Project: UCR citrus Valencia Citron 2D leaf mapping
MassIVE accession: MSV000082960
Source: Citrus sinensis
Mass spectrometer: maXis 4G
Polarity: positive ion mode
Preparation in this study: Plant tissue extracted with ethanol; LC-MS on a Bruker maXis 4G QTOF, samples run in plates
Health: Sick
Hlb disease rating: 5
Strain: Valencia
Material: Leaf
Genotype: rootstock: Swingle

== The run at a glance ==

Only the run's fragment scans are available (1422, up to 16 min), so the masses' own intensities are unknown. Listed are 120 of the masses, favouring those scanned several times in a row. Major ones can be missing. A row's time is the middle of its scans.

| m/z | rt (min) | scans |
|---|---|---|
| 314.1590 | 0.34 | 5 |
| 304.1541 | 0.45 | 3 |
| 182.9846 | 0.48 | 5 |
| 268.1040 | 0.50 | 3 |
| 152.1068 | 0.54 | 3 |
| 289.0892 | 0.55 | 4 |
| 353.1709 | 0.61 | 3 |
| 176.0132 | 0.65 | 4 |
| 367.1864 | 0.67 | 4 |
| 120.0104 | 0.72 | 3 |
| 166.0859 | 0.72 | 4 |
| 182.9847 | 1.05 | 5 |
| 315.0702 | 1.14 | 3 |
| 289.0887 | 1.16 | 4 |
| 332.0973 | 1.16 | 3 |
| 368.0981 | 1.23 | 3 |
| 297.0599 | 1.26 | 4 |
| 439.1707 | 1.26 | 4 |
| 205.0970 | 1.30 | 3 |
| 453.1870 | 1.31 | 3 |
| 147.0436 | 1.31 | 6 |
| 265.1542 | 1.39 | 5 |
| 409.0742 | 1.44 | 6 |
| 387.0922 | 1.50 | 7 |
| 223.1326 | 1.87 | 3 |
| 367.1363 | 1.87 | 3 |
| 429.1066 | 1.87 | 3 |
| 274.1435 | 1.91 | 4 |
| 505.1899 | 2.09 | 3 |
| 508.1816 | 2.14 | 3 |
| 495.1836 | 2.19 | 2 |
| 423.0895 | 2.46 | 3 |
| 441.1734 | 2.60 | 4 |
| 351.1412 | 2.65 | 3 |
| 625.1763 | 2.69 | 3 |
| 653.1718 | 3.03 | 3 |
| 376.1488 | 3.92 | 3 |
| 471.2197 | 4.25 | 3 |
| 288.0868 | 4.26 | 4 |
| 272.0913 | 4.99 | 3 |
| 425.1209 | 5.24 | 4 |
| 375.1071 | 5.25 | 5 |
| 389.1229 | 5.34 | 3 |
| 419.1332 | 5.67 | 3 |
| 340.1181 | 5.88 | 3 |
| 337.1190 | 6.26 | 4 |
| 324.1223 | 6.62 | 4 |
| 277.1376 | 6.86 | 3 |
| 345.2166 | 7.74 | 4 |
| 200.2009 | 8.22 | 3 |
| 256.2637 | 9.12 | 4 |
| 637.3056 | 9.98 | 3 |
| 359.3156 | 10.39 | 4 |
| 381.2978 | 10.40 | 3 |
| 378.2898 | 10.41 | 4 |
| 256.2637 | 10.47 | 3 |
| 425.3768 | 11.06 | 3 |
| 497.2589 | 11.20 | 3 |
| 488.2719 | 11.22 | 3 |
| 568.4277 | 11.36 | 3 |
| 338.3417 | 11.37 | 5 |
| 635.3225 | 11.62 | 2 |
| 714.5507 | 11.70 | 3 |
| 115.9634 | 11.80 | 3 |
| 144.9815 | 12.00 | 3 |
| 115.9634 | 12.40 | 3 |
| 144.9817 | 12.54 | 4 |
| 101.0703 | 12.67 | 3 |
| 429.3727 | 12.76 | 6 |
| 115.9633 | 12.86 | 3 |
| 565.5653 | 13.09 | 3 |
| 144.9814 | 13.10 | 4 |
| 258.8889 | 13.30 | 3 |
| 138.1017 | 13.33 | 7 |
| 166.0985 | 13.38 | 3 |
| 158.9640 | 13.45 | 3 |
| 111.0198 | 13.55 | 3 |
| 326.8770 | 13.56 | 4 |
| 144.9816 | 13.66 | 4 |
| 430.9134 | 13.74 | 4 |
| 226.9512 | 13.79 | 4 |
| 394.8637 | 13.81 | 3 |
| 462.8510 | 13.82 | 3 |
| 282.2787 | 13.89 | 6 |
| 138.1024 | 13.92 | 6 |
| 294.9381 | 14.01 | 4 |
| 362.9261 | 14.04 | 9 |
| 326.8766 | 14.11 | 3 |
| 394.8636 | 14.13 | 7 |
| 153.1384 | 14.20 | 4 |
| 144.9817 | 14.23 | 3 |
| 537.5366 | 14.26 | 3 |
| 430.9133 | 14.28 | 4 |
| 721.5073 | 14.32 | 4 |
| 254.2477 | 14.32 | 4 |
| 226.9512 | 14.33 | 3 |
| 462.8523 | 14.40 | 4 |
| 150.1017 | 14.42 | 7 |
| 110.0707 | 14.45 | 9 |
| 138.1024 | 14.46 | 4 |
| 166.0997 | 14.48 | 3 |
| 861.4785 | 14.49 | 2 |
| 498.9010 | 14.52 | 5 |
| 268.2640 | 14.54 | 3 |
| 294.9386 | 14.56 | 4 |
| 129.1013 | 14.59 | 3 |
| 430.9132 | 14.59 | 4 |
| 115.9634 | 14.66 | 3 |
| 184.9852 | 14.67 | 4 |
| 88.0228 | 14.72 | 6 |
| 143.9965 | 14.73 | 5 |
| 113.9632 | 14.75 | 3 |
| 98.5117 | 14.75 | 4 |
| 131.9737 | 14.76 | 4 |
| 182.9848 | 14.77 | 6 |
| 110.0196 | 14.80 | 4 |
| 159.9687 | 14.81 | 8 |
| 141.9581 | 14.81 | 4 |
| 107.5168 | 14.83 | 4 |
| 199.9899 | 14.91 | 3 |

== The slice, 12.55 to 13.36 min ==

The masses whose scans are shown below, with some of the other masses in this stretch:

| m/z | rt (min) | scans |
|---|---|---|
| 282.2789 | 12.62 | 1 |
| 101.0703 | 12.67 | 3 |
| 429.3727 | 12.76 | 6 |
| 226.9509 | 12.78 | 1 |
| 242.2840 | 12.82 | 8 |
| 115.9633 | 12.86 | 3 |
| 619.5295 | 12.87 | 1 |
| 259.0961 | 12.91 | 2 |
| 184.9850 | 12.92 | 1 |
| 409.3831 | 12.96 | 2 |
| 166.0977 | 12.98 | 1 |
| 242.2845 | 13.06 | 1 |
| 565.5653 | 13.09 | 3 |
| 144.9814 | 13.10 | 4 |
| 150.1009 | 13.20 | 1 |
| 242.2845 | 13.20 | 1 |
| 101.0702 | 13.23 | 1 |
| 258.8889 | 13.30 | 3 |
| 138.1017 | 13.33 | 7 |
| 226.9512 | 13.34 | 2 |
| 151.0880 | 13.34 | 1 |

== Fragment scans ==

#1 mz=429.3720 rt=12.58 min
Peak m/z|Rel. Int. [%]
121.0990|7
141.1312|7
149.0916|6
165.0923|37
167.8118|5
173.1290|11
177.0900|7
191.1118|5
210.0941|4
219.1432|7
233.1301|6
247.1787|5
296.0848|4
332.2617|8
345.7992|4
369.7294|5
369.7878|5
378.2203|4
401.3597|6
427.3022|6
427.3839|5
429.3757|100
Tentative composition C29H49O2+.

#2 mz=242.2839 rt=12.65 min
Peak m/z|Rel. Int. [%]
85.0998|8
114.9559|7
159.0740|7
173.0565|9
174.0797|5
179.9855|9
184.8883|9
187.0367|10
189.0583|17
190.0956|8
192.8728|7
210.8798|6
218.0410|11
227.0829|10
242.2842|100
Tentative composition C16H36N+.

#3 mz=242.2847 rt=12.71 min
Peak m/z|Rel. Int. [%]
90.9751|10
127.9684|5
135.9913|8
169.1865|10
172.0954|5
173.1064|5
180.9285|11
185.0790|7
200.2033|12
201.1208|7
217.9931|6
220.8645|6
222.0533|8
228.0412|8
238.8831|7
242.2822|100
Tentative composition C16H36N+.

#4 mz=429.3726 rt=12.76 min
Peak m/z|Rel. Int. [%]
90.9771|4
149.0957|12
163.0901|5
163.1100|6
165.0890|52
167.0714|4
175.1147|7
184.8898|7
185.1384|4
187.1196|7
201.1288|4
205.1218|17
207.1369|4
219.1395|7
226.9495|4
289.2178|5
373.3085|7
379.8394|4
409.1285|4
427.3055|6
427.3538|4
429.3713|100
Tentative composition C29H49O2+.

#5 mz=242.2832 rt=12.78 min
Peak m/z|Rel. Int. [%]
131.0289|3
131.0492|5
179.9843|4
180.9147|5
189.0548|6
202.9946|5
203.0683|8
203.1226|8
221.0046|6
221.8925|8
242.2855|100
Tentative composition C16H36N+.

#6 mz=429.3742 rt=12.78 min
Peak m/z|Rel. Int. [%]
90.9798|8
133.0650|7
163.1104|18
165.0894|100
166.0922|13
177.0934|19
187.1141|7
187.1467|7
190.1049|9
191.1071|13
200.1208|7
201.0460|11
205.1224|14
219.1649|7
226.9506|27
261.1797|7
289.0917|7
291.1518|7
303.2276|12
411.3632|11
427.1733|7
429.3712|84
Tentative composition C29H49O2+. (p = 0.88).
Peaks:
133.0650 = C9H9O+
163.1104 = C11H15O+
165.0894 = C10H13O2+
187.1467 = C14H19+
191.1071 = C12H15O2+
205.1224 = C13H17O2+
411.3632 = C29H47O+ (H2O lost)
429.3712 = precursor

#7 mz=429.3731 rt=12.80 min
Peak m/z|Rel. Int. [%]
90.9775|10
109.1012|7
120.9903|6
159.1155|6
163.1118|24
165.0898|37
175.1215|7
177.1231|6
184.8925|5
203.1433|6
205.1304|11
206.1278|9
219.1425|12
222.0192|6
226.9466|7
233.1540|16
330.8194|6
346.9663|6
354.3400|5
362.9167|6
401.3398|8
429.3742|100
Tentative composition C29H49O2+.

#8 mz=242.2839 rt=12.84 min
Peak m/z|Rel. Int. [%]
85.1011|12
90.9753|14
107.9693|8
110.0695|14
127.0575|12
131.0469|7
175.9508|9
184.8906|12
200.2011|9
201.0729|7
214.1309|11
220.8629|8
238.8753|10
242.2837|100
Tentative composition C16H36N+.

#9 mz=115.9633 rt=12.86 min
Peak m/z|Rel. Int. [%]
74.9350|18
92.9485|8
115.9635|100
Reads as inorganic or metal-containing ion. This scan alone may not settle the call. (p = 0.77)

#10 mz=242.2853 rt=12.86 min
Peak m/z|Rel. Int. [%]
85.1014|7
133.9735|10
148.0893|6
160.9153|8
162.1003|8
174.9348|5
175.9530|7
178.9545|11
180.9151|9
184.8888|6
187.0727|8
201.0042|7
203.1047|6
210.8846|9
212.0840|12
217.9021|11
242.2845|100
Tentative composition C16H36N+. This scan alone may not settle the call.

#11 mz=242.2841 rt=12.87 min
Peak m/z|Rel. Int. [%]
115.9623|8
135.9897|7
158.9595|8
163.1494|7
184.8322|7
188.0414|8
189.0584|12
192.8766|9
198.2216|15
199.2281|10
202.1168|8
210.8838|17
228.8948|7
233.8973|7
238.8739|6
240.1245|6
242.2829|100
Tentative composition C16H36N+.

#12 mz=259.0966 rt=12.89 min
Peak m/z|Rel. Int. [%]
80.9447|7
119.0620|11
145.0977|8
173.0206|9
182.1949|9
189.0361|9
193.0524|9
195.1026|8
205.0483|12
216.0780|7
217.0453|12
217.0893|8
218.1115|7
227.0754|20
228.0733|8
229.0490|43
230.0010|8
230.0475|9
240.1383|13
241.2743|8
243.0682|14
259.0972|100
Tentative composition C15H15O4+.

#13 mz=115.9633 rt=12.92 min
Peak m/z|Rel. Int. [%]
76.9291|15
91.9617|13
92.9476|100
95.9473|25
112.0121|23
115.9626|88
Reads as inorganic or metal-containing ion. This scan alone may not settle the call. (p = 0.77)

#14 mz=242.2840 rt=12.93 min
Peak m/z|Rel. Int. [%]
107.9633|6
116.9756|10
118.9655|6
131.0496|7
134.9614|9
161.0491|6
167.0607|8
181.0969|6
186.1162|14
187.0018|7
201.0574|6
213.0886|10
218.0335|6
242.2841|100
Tentative composition C16H36N+.

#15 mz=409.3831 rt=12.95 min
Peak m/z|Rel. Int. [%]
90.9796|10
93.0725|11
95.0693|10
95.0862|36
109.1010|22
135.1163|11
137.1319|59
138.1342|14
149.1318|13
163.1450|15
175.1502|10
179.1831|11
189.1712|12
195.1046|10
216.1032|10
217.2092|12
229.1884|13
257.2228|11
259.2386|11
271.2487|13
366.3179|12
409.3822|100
Composition C30H49+; not identified further. This scan alone may not settle the call.

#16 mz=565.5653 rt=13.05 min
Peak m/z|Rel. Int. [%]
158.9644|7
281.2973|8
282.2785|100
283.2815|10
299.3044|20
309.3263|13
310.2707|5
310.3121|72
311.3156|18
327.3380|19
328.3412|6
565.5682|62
Likely N-[2-(hexadecanoylamino)ethyl]octadecanamide, CCCCCCCCCCCCCCCCCC(=O)NCCNC(=O)CCCCCCCCCCCCCCC or a close isomer (C36H72N2O2, [M+H]+). (p = 0.71).
Peaks:
281.2973 = C18H37N2+
282.2785 = C18H36NO+
299.3044 = C18H39N2O+
309.3263 = C20H41N2+
310.3121 = C20H40NO+
327.3380 = C20H43N2O+
565.5682 = precursor

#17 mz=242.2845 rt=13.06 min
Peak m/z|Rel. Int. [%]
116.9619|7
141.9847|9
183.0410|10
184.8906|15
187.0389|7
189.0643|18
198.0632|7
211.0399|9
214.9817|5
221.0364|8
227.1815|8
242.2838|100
Tentative composition C16H36N+.

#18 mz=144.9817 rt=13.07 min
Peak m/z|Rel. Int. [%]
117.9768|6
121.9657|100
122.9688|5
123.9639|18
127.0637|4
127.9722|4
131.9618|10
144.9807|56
Reads as inorganic or metal-containing ion. (p = 0.80)

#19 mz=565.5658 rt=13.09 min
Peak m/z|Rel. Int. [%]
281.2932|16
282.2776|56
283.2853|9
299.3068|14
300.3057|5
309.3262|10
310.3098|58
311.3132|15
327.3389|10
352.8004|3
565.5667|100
Likely N-[2-(hexadecanoylamino)ethyl]octadecanamide, CCCCCCCCCCCCCCCCCC(=O)NCCNC(=O)CCCCCCCCCCCCCCC or a close isomer (C36H72N2O2, [M+H]+). (p = 0.72).
Peaks:
281.2932 = C18H37N2+
282.2776 = C18H36NO+
299.3068 = C18H39N2O+
309.3262 = C20H41N2+
310.3098 = C20H40NO+
327.3389 = C20H43N2O+
565.5667 = precursor

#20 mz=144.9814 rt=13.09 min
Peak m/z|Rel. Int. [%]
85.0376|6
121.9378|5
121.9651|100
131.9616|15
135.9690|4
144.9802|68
Reads as inorganic or metal-containing ion. (p = 0.80)

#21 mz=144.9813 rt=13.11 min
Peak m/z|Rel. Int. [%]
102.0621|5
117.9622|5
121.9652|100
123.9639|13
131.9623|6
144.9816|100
Reads as inorganic or metal-containing ion. (p = 0.80)

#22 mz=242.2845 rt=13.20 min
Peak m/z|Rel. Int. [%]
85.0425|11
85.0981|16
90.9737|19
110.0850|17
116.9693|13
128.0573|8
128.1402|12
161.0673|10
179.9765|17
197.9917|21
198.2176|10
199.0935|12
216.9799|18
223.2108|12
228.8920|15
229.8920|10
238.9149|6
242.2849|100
Tentative composition C16H36N+. This scan alone may not settle the call.

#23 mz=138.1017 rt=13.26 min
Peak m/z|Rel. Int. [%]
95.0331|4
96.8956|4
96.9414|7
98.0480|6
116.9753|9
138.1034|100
Tentative composition C7H12N3+. This scan alone may not settle the call.

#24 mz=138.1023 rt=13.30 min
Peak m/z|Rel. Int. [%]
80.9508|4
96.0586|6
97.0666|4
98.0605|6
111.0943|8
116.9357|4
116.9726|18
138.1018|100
Composition C7H12N3+; not identified further. This scan alone may not settle the call.

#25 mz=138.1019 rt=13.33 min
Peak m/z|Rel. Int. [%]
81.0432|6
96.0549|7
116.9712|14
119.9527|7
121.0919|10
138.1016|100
Composition C7H12N3+; not identified further. This scan alone may not settle the call.

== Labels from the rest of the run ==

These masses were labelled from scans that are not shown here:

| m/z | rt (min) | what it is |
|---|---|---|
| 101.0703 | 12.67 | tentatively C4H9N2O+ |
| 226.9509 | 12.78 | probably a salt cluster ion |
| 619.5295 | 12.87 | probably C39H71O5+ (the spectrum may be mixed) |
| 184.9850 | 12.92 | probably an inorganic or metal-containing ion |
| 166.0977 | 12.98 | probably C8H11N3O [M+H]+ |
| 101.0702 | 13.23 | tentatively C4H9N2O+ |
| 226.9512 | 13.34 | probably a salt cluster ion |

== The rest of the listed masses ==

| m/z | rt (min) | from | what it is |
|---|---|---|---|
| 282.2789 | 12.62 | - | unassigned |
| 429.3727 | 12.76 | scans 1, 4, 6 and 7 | tentatively C29H49O2+ |
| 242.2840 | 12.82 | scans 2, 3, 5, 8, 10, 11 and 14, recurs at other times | tentatively C16H36N+ (perhaps background, or a peak's tail) |
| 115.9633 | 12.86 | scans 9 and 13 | probably an inorganic or metal-containing ion |
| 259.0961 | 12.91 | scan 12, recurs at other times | tentatively C15H15O4+ (perhaps background, or a peak's tail) |
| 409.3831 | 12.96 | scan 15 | probably C30H49+ |
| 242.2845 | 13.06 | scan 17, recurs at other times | tentatively C16H36N+ (perhaps background, or a peak's tail) |
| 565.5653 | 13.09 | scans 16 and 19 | likely N-[2-(hexadecanoylamino)ethyl]octadecanamide or an isomer, C36H72N2O2 [M+H]+, usually a lab contaminant |
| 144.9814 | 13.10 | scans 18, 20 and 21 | probably an inorganic or metal-containing ion |
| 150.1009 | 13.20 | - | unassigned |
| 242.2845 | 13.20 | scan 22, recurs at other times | tentatively C16H36N+ (perhaps background, or a peak's tail) |
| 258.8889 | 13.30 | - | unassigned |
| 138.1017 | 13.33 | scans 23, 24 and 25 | tentatively C7H12N3+ |
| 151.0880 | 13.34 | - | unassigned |